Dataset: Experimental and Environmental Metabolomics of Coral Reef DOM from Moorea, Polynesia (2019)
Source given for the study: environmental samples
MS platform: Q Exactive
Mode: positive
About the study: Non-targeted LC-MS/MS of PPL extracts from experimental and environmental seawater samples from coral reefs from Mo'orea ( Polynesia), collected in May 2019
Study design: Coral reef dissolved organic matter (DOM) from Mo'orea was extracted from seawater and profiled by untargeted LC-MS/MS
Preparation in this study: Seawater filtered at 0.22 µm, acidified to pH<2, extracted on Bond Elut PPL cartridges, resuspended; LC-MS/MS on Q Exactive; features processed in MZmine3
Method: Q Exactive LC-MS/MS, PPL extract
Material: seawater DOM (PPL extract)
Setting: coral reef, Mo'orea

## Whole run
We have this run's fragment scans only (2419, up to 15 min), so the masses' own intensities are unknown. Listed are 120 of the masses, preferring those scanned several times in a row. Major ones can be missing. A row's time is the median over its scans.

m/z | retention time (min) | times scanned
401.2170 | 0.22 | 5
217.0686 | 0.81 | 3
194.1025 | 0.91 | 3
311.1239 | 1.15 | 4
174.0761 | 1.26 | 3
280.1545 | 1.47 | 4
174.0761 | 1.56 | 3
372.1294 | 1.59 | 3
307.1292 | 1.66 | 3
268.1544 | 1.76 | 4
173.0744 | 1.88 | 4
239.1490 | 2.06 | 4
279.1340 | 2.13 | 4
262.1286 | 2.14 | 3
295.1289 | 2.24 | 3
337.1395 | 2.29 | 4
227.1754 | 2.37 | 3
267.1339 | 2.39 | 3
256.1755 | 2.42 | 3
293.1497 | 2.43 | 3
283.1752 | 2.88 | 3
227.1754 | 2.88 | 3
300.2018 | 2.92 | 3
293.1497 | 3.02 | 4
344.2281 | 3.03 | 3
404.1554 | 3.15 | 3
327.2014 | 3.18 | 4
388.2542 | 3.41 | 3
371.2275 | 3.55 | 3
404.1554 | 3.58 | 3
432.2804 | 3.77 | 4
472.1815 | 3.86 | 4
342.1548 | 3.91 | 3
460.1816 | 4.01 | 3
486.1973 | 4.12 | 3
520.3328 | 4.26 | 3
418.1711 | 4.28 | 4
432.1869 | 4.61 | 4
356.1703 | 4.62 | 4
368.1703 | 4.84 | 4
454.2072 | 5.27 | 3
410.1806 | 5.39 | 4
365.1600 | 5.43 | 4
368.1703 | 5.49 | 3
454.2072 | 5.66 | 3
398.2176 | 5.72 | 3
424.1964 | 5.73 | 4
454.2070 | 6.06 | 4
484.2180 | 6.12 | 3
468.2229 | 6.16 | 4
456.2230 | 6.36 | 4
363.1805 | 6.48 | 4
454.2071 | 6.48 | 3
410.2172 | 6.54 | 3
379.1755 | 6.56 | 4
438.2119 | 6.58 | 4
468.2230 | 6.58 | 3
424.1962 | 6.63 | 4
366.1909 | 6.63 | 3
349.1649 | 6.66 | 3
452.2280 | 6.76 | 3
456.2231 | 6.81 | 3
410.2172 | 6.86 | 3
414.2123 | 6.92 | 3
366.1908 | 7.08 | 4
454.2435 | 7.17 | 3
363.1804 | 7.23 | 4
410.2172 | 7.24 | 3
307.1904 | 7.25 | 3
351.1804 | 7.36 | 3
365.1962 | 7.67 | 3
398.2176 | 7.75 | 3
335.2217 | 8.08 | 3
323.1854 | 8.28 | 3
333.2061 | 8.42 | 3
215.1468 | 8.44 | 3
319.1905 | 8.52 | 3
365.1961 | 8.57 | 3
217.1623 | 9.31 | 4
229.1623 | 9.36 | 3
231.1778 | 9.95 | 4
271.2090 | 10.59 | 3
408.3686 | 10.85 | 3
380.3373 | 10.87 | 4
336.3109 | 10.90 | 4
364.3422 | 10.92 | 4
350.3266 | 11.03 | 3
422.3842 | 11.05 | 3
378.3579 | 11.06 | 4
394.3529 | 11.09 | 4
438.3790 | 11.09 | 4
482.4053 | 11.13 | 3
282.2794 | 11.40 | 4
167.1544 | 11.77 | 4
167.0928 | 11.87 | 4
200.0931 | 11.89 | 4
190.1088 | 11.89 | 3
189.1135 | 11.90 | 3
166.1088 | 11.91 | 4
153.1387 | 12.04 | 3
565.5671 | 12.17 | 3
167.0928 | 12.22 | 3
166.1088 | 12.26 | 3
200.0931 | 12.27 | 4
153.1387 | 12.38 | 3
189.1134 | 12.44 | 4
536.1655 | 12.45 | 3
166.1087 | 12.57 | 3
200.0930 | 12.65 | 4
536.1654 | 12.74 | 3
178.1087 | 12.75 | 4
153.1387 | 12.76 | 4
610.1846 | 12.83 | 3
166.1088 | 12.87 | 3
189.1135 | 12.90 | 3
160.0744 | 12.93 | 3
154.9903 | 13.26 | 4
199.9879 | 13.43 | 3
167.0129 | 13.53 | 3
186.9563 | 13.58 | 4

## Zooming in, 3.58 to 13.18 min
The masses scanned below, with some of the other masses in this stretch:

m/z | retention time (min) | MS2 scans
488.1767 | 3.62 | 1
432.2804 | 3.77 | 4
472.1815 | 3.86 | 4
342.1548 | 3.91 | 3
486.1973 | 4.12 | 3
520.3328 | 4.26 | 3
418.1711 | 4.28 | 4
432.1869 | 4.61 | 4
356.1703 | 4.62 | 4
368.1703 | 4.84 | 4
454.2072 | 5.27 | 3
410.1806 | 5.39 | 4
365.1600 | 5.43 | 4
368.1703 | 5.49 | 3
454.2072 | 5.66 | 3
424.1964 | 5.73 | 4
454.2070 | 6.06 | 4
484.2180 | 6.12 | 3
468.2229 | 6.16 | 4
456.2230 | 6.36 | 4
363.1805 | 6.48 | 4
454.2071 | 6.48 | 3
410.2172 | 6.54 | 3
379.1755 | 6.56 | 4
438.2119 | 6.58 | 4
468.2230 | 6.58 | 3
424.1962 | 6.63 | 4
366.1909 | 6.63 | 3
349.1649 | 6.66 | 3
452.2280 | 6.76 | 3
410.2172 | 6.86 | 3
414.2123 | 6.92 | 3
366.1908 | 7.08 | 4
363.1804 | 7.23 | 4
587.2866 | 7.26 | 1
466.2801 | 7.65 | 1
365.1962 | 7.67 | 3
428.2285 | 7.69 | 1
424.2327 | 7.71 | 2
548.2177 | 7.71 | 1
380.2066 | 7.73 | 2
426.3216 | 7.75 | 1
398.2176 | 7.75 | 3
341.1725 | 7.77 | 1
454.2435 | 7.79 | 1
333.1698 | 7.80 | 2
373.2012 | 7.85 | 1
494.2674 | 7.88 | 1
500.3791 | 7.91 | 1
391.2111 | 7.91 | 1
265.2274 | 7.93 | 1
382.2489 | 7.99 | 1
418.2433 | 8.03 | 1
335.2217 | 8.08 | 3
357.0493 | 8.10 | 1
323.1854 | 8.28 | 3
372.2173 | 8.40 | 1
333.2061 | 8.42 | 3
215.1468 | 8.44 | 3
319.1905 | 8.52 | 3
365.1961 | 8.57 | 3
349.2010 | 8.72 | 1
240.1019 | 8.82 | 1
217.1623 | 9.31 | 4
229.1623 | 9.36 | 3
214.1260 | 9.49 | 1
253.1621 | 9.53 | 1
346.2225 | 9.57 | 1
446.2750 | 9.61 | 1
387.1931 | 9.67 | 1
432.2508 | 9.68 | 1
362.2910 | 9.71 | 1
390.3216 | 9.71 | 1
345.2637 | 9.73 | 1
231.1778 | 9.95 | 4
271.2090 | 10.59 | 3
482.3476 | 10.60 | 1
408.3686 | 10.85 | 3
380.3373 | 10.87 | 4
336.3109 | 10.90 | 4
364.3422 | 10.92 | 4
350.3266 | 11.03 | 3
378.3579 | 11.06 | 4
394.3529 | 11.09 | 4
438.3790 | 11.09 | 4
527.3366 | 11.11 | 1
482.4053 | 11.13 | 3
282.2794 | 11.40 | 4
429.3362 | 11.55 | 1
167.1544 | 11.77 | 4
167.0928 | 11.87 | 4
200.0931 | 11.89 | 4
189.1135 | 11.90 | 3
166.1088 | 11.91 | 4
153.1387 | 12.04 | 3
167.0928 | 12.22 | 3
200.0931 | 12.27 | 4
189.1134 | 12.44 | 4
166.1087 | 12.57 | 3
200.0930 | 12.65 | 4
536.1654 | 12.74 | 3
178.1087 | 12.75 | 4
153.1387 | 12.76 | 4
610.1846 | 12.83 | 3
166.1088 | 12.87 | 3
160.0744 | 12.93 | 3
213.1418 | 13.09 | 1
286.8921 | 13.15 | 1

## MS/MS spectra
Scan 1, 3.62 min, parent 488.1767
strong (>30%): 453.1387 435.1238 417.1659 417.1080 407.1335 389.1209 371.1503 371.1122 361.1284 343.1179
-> The ion is C21H30NO12+. (p = 0.97).
Peak assignments:
  343.1179 C19H19O6+
  361.1284 C19H21O7+
  371.1122 C20H19O7+
  407.1335 C20H23O9+
  453.1387 C21H25O11+ loss of H2O + NH3

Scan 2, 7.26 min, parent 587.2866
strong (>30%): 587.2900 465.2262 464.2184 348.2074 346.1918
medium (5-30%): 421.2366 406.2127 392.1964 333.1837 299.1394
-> Ion C33H39N4O6+, likely [M+H]+ of C33H38N4O6; structure open. (p = 0.98). Class: Tetrapyrroles and derivatives.
Peak assignments:
  299.1394 C17H19N2O3+
  333.1837 C21H23N3O+•
  346.1918 C22H24N3O+
  348.2074 C22H26N3O+
  392.1964 C23H26N3O3+
  406.2127 C24H28N3O3+
  464.2184 C26H30N3O5+
  587.2900 C33H39N4O6+ (precursor)
Ranked candidates for C33H38N4O6 [M+H]+:
  C=CC1=C(C)C(Cc2[nH]c(C=c3[nH]c(=CC4=NC(=O)C(C)C4=CC)c(C)c3CCC(=O)O)c(CCC(=O)O)c2C)NC1=O (46%)
  other (54%)

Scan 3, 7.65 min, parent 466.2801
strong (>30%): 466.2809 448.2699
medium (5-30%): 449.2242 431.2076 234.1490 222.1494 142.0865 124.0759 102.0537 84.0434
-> Ion C25H40NO7+, likely [M+H]+ of C25H39NO7; structure open. (p = 0.77).
Peak assignments:
  124.0759 C7H10NO+
  142.0865 C7H12NO2+
  222.1494 C13H20NO2+
  234.1490 C14H20NO2+
  448.2699 C25H38NO6+ loss of H2O
  466.2809 C25H40NO7+ (precursor)

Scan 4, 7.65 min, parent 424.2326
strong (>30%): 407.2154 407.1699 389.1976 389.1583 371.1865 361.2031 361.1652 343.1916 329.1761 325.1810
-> Ion C22H34NO7+, likely [M+NH4]+ of C22H30O7; structure open. (p = 0.99).
Peak assignments:
  325.1810 C21H25O3+
  343.1916 C21H27O4+
  361.1652 C20H25O6+
  371.1865 C22H27O5+ loss of 2 H2O + NH3

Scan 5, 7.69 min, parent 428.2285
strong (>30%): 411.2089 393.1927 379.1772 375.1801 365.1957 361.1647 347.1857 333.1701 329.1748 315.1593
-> Ion C21H34NO8+, likely [M+NH4]+ of C21H30O8; structure open. (p = 0.94).
Peak assignments:
  315.1593 C19H23O4+
  329.1748 C20H25O4+
  333.1701 C19H25O5+
  347.1857 C20H27O5+
  361.1647 C20H25O6+
  365.1957 C20H29O6+ loss of CH5NO2
  375.1801 C21H27O6+ loss of 2 H2O + NH3

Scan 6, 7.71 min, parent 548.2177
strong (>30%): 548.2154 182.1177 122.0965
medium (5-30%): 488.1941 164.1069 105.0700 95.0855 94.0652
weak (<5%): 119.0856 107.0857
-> Small ions: 164.1069 C10H14NO+, 122.0965 C8H12N+, 105.0700 C8H9+, 95.0855 C7H11+, 94.0652 C6H8N+. Ranked ion formulas (unconfirmed): C20H38NO16+, score 0.22; C33H30N3O5+, score 0.21. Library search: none.

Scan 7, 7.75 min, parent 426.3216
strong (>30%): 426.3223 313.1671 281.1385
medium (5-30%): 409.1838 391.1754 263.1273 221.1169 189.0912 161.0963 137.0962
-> Ion formula probably C24H44NO5+.

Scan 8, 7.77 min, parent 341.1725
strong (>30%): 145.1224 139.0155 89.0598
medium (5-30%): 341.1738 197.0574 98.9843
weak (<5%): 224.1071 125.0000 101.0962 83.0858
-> The ion is C19H26NaO4+. This ion alone may not settle the call. (p = 0.96).
Peak assignments:
  101.0962 C6H13O+
  145.1224 C8H17O2+
  197.0574 C11H10NaO2+
  341.1738 C19H26NaO4+ (precursor)

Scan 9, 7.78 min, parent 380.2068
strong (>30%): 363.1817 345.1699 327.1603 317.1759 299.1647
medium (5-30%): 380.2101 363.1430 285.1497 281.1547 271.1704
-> Ion C20H30NO6+, likely [M+NH4]+ of C20H26O6; structure open. (p = 0.98).
Peak assignments:
  271.1704 C18H23O2+
  281.1547 C19H21O2+
  285.1497 C18H21O3+
  299.1647 C19H23O3+
  317.1759 C19H25O4+ loss of CH5NO2
  345.1699 C20H25O5+ loss of H2O + NH3
  380.2101 C20H30NO6+ (precursor)

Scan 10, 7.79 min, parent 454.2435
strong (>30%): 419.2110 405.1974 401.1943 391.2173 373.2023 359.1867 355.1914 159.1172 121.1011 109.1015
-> Ion C23H36NO8+, likely [M+NH4]+ of C23H32O8; structure open. (p = 0.95).
Peak assignments:
  109.1015 C8H13+
  121.1011 C9H13+
  159.1172 C12H15+
  355.1914 C22H27O4+
  373.2023 C22H29O5+

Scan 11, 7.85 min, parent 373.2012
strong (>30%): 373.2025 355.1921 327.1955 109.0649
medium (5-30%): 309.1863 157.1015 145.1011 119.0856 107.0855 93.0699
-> The ion is C22H29O5+. (p = 1.00).
Peak assignments:
  93.0699 C7H9+
  107.0855 C8H11+
  109.0649 C7H9O+
  119.0856 C9H11+
  145.1011 C11H13+
  157.1015 C12H13+
  327.1955 C21H27O3+ loss of CH2O2
  373.2025 C22H29O5+ (precursor)

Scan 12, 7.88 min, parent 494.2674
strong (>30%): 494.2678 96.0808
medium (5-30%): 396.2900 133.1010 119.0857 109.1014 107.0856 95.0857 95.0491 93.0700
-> Neutral losses: H3PO4 to 396.2900. Small ions: 133.1010 C10H13+, 119.0857 C9H11+, 109.1014 C8H13+, 107.0856 C8H11+, 96.0808 C6H10N+, 95.0857 C7H11+, 95.0491 C6H7O+, 93.0700 C7H9+. Ranked ion formulas (unconfirmed): C26H41NO6P+, score 0.14. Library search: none.

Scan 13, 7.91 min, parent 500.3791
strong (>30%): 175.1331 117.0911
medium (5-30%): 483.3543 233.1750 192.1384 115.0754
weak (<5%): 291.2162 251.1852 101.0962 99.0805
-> [M+NH4]+ of C24H50O9, probably PPG (8), CC(O)COC(C)COC(C)COC(C)COC(C)COC(C)COC(C)COC(C)CO. (p = 0.76). Class: Organooxygen compounds.
Peak assignments:
  99.0805 C6H11O+
  115.0754 C6H11O2+
  117.0911 C6H13O2+
  175.1331 C9H19O3+
  192.1384 C12H18NO+
  233.1750 C12H25O4+
  483.3543 C24H51O9+ loss of NH3
Ranked candidates for C24H50O9 [M+NH4]+:
  PPG (8), CC(O)COC(C)COC(C)COC(C)COC(C)COC(C)COC(C)COC(C)CO (76%)
  OCCCOCCCOCCCOCCCOCCCOCCCOCCCOCCCO (5%)
  CC(O)COC(C)COC(C)COC(C)COCC(C)OCC(C)OCC(C)OCC(C)O (4%)
  other (15%)

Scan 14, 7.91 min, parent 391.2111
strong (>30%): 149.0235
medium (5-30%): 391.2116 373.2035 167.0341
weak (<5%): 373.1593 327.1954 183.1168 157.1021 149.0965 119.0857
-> The ion is C22H31O6+. This scan alone may not settle the call. (p = 0.95).
Peak assignments:
  149.0235 C8H5O3+
  149.0965 C10H13O+
  157.1021 C12H13+
  167.0341 C8H7O4+
  183.1168 C14H15+
  327.1954 C21H27O3+ loss of CH2O2 + H2O
  391.2116 C22H31O6+ (precursor)

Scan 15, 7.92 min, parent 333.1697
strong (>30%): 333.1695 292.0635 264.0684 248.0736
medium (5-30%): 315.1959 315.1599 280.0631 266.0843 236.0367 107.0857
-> Ion formula probably C19H25O5+. Much of the strong signal is not assigned to this ion.

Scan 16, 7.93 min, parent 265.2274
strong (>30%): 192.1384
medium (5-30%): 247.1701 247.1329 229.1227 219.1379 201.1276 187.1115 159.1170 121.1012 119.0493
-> Ion formula probably C16H29N2O+. This spectrum alone may not be enough to confirm it. (p = 0.73).
Peak assignments:
  119.0493 C8H7O+
  121.1012 C9H13+
  192.1384 C12H18NO+ loss of C4H11N

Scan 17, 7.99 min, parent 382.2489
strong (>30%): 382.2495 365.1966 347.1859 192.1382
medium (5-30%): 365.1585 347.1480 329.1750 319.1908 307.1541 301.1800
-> No confident formula. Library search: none.

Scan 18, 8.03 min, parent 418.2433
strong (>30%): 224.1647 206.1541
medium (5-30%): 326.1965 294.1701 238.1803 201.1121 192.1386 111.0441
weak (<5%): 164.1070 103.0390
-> Ion formula probably C20H36NO8+. (p = 0.74).
Peak assignments:
  103.0390 C4H7O3+
  111.0441 C6H7O2+
  164.1070 C10H14NO+
  192.1386 C12H18NO+
  201.1121 C10H17O4+
  206.1541 C13H20NO+
  224.1647 C13H22NO2+
  238.1803 C14H24NO2+
  326.1965 C17H28NO5+ loss of C3H8O3

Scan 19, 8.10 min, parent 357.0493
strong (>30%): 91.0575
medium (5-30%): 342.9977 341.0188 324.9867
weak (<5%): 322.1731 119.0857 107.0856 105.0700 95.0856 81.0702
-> Ranked ion formulas (unconfirmed): C15H18ClN2O2S2+, score 0.73. The first would be C15H17ClN2O2S2 as [M+H]+. Under C15H18ClN2O2S2+: assigned product ions: 341.0188 C14H14ClN2O2S2+, 119.0857 C9H11+, 107.0856 C8H11+, 105.0700 C8H9+, 95.0856 C7H11+, 91.0575 C4H11S+, 81.0702 C6H9+. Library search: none.

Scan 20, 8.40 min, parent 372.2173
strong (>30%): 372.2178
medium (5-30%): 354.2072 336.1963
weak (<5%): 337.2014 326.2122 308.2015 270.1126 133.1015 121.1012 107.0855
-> The ion is C22H30NO4+. (p = 1.00).
Peak assignments:
  107.0855 C8H11+
  121.1012 C9H13+
  133.1015 C10H13+
  270.1126 C16H16NO3+
  308.2015 C21H26NO+ loss of CH2O2 + H2O
  326.2122 C21H28NO2+ loss of CH2O2
  336.1963 C22H26NO2+ loss of 2 H2O
  354.2072 C22H28NO3+ loss of H2O
  372.2178 C22H30NO4+ (precursor)

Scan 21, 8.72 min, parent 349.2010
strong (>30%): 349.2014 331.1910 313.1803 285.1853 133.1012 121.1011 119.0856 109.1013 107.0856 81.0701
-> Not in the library, but it fragments like 3,8,12,16-tetramethyl-7,18-dioxatricyclo[13.3.0.06,8]octadeca-2,11,15-trien-17-one (CC1=CCCC2(C)OC2CCC(C)=CC2OC(=O)C(C)=C2CC1) offset by +31.9898 = +O2. Ion C20H29O5+, neutral C20H28O5. The link is tentative.
Peak assignments:
  81.0701 C6H9+
  107.0856 C8H11+
  109.1013 C8H13+
  119.0856 C9H11+
  121.1011 C9H13+
  133.1012 C10H13+
  285.1853 C19H25O2+ loss of CH2O2 + H2O
  313.1803 C20H25O3+ loss of 2 H2O
  331.1910 C20H27O4+ loss of H2O
  349.2014 C20H29O5+ (precursor)

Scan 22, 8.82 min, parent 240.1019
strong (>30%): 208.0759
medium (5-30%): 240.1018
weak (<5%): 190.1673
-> Ion C15H14NO2+, likely [M+H]+ of C15H13NO2; structure open. (p = 0.79).
Peak assignments:
  208.0759 C14H10NO+ loss of CH4O
  240.1018 C15H14NO2+ (precursor)
Ranked candidates for C15H13NO2 [M+H]+:
  3-methoxy-3-phenyl-2H-isoindol-1-one, COC1(c2ccccc2)NC(=O)c2ccccc21 (25%)
  methyl 2-(benzylideneamino)benzoate, COC(=O)c1ccccc1N=Cc1ccccc1 (11%)
  3-methoxy-2-phenyl-3H-isoindol-1-one, COC1c2ccccc2C(=O)N1c1ccccc1 (3%)
  other (61%)

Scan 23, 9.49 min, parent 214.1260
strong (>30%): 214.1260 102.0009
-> Ion C11H20NOS+, likely [M+H]+ of C11H19NOS; structure open. This scan alone may not settle the call. (p = 0.86).
Peak assignments:
  102.0009 C3H4NOS+
  214.1260 C11H20NOS+ (precursor)
Ranked candidates for C11H19NOS [M+H]+:
  Octhilinone, CCCCCCCCn1sccc1=O (29%)
  other (71%)

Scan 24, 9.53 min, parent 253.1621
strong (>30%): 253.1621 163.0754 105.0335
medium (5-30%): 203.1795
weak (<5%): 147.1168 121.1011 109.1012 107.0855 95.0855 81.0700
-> Small ions: 147.1168 C11H15+, 121.1011 C9H13+, 107.0855 C8H11+, 95.0855 C7H11+. No confident formula. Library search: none.

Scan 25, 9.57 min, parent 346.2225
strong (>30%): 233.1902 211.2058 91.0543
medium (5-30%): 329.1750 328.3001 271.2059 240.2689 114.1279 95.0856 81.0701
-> Ion formula probably C17H32NO6+. (p = 0.88).
Peak assignments:
  81.0701 C6H9+
  91.0543 C7H7+
  95.0856 C7H11+
  211.2058 C14H27O+
  233.1902 C16H25O+

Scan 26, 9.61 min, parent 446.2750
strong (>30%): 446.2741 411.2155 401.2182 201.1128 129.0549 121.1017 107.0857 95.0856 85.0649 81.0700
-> Ion C22H40NO8+, likely [M+NH4]+ of C22H36O8; structure open. (p = 0.81).
Peak assignments:
  81.0700 C6H9+
  85.0649 C5H9O+
  95.0856 C7H11+
  107.0857 C8H11+
  121.1017 C9H13+
  129.0549 C6H9O3+
  201.1128 C10H17O4+
  401.2182 C20H33O8+ loss of C2H7N
  446.2741 C22H40NO8+ (precursor)

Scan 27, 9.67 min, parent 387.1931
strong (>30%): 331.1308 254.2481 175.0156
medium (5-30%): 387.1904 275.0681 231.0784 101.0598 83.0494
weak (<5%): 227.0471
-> Ion C21H27N2O5+, likely [M+H]+ of C21H26N2O5; structure open.

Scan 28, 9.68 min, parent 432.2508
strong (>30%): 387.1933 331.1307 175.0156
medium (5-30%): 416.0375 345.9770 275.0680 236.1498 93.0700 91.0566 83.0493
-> Neutral losses: C2H7N to 387.1933. Small ions: 93.0700 C7H9+, 83.0493 C5H7O+. Ranked ion formulas (unconfirmed): C21H39NO6P+, score 0.17. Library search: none.

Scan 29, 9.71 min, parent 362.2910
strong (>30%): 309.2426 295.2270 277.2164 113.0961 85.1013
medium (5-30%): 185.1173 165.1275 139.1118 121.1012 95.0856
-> Small ions: 139.1118 C9H15O+, 121.1012 C9H13+, 113.0961 C7H13O+, 95.0856 C7H11+, 85.1013 C6H13+. Ranked ion formulas (unconfirmed): C19H40NO5+, score 0.48. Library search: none.

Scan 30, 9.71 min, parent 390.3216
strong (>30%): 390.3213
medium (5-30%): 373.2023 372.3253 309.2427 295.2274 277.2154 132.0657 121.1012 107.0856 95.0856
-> Ion formula probably C21H44NO5+. This scan alone may not settle the call. (p = 0.74).
Peak assignments:
  95.0856 C7H11+
  107.0856 C8H11+
  121.1012 C9H13+
  277.2154 C18H29O2+
  295.2274 C18H31O3+
  309.2427 C19H33O3+
  390.3213 C21H44NO5+ (precursor)

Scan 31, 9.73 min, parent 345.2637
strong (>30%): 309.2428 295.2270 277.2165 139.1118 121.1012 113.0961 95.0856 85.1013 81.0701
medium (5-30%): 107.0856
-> Tentatively the lipid FA 18:1;O3 methyl ester (C19H36O5, [M+H]+). (p = 0.54).
Peak assignments:
  81.0701 C6H9+
  85.1013 C6H13+
  95.0856 C7H11+
  107.0856 C8H11+
  113.0961 C7H13O+
  121.1012 C9H13+
  139.1118 C9H15O+
  277.2165 C18H29O2+
  295.2270 C18H31O3+
  309.2428 C19H33O3+ loss of 2 H2O

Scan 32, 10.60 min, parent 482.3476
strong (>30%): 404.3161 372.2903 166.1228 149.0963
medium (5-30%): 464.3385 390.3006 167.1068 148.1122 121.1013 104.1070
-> The ion is C27H48NO6+. (p = 0.97).
Peak assignments:
  104.1070 C5H14NO+
  121.1013 C9H13+
  148.1122 C10H14N+
  149.0963 C10H13O+
  166.1228 C10H16NO+
  167.1068 C10H15O2+
  372.2903 C24H38NO2+
  390.3006 C24H40NO3+ loss of C3H8O3
  404.3161 C25H42NO3+ loss of C2H6O3
  464.3385 C27H46NO5+ loss of H2O

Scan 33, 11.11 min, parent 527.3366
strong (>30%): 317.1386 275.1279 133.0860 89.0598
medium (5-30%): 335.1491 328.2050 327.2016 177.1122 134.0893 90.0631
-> Ion formula probably C32H47O6+. (p = 0.67).
Peak assignments:
  275.1279 C16H19O4+
  317.1386 C18H21O5+
  335.1491 C18H23O6+
Ranked candidates for C32H46O6 [M+H]+:
  C=C(C)C(CC=C(C)C)CC1(CC=C(C)C)C(=O)C2=C(OC(C)C(C)C2=O)C(C(CCC)CC(=O)O)=C1O (41%)
  Inophylloidic acid, C=C(C)CCC1(CC2CC(C(=C)C)C2(C)C)C(=O)C(C(CCC)CC(=O)O)=C2OC(C)C(C)C(=O)C2=C1O (9%)
  C=C(C)CCC(CC1(CC=C(C)C)C(=O)C(C(CCC)CC(=O)O)=C(O)C2=C1OC(C)C(C)C2=O)C(=C)C (9%)
  other (41%)

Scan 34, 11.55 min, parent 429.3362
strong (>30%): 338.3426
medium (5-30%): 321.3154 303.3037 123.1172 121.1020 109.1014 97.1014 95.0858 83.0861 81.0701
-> Small ions: 123.1172 C9H15+, 109.1014 C8H13+, 97.1014 C7H13+, 95.0858 C7H11+, 81.0701 C6H9+. No confident formula. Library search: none.

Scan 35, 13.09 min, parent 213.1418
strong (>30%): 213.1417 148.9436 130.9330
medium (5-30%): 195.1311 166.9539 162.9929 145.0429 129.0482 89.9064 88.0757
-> Neutral losses: H2O to 195.1311. No confident formula. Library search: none.

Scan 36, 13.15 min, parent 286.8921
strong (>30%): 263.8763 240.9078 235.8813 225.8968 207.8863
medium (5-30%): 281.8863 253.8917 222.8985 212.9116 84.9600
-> Reads as inorganic or metal-containing ion. (p = 0.80)

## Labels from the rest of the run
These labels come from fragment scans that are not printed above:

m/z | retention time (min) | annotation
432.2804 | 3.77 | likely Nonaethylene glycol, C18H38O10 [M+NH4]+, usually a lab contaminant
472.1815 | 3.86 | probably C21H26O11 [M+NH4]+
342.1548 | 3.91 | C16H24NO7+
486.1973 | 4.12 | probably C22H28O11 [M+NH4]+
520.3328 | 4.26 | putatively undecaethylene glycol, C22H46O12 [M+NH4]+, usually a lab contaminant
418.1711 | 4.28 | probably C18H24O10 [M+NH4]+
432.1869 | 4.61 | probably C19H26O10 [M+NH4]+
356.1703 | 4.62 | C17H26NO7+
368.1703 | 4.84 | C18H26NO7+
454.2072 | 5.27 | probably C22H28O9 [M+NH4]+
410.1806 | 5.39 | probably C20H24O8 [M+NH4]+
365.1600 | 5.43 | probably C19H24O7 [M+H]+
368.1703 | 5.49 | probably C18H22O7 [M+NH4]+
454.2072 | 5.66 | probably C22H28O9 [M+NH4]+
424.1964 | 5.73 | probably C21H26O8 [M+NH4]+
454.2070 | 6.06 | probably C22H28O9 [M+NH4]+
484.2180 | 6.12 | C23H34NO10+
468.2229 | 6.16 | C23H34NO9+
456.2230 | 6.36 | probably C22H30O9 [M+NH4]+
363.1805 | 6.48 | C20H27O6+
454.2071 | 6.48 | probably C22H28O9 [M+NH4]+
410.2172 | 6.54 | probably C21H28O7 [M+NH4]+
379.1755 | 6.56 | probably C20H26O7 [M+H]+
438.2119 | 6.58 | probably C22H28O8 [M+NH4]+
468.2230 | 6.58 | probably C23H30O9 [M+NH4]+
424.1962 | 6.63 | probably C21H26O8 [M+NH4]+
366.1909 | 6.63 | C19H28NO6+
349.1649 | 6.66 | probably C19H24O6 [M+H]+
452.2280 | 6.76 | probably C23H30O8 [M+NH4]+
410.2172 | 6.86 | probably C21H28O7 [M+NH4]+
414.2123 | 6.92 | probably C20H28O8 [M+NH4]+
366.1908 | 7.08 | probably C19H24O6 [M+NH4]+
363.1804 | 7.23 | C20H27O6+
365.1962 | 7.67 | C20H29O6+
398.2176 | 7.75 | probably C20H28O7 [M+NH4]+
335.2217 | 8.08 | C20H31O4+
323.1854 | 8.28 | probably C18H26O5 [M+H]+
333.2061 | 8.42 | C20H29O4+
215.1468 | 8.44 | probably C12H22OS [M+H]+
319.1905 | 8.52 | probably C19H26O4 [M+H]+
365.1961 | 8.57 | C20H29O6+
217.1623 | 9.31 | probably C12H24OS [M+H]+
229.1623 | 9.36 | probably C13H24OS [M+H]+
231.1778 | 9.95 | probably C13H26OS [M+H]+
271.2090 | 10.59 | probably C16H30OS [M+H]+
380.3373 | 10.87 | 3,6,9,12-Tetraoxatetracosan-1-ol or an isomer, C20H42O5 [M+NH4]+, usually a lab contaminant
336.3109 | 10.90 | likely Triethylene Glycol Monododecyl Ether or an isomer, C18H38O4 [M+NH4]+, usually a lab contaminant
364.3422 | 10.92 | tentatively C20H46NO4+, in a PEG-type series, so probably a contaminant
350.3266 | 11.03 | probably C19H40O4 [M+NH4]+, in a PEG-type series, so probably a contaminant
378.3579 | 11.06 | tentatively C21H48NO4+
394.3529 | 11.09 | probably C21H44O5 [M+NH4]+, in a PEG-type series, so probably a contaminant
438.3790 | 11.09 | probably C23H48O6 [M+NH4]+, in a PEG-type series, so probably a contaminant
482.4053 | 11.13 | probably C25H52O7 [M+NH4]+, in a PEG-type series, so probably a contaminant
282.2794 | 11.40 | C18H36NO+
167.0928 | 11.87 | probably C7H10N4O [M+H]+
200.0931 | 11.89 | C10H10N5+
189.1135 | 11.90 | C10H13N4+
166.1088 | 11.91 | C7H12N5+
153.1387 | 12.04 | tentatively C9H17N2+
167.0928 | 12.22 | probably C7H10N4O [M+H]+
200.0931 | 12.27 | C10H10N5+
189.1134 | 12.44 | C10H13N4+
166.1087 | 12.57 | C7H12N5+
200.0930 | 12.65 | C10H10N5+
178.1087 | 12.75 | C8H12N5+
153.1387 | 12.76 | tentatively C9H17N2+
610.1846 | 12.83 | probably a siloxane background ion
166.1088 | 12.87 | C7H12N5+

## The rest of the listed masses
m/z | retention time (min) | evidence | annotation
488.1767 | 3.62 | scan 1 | C21H30NO12+
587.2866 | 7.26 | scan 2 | probably C33H38N4O6 [M+H]+
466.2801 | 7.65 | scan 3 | probably C25H39NO7 [M+H]+
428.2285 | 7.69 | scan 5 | probably C21H30O8 [M+NH4]+
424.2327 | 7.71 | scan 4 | probably C22H30O7 [M+NH4]+
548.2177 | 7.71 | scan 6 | not assigned
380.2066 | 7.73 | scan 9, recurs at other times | probably C20H26O6 [M+NH4]+ (perhaps background, or a peak's tail)
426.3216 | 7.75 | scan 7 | tentatively C24H44NO5+
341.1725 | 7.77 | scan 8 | probably C19H26NaO4+
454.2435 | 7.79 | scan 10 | probably C23H32O8 [M+NH4]+
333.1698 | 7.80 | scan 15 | tentatively C19H25O5+ (the spectrum may be mixed)
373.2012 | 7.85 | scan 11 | C22H29O5+
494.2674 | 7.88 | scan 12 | not assigned
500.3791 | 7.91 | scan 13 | likely PPG (8), C24H50O9 [M+NH4]+, usually a lab contaminant
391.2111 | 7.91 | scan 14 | probably C22H31O6+
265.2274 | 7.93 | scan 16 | tentatively C16H29N2O+
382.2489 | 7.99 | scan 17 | not assigned
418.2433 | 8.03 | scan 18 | tentatively C20H36NO8+
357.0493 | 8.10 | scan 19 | not assigned
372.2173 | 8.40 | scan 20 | C22H30NO4+
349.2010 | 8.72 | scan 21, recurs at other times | C20H29O5+ (perhaps background, or a peak's tail)
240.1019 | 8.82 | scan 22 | probably C15H13NO2 [M+H]+
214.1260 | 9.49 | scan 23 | probably C11H19NOS [M+H]+
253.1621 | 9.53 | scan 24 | not assigned
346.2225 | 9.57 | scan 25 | tentatively C17H32NO6+
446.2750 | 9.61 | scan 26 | probably C22H36O8 [M+NH4]+
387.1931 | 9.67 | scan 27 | probably C21H26N2O5 [M+H]+
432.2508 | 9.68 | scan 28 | not assigned
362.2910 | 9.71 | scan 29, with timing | probably [M+NH4]+ of the molecule that gives 345.2637 (tentatively FA 18:1;O3 methyl ester)
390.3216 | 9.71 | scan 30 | tentatively C21H44NO5+
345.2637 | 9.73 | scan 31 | tentatively FA 18:1;O3 methyl ester, C19H36O5 [M+H]+
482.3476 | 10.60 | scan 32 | C27H48NO6+
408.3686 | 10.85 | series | likely a PEG-type polymer or detergent, in a series 44.026 Da apart in neutral mass
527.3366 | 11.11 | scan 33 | tentatively C32H47O6+
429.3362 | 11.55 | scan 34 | not assigned
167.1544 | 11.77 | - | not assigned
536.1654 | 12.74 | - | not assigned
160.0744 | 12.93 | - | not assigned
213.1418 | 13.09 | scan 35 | not assigned
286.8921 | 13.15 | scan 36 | probably an inorganic or metal-containing ion

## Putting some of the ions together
- At 9.73 min, 2 masses probably come from one molecule, tentatively FA 18:1;O3 methyl ester (C19H36O5): 345.2637 [M+H]+ and 362.2910 [M+NH4]+.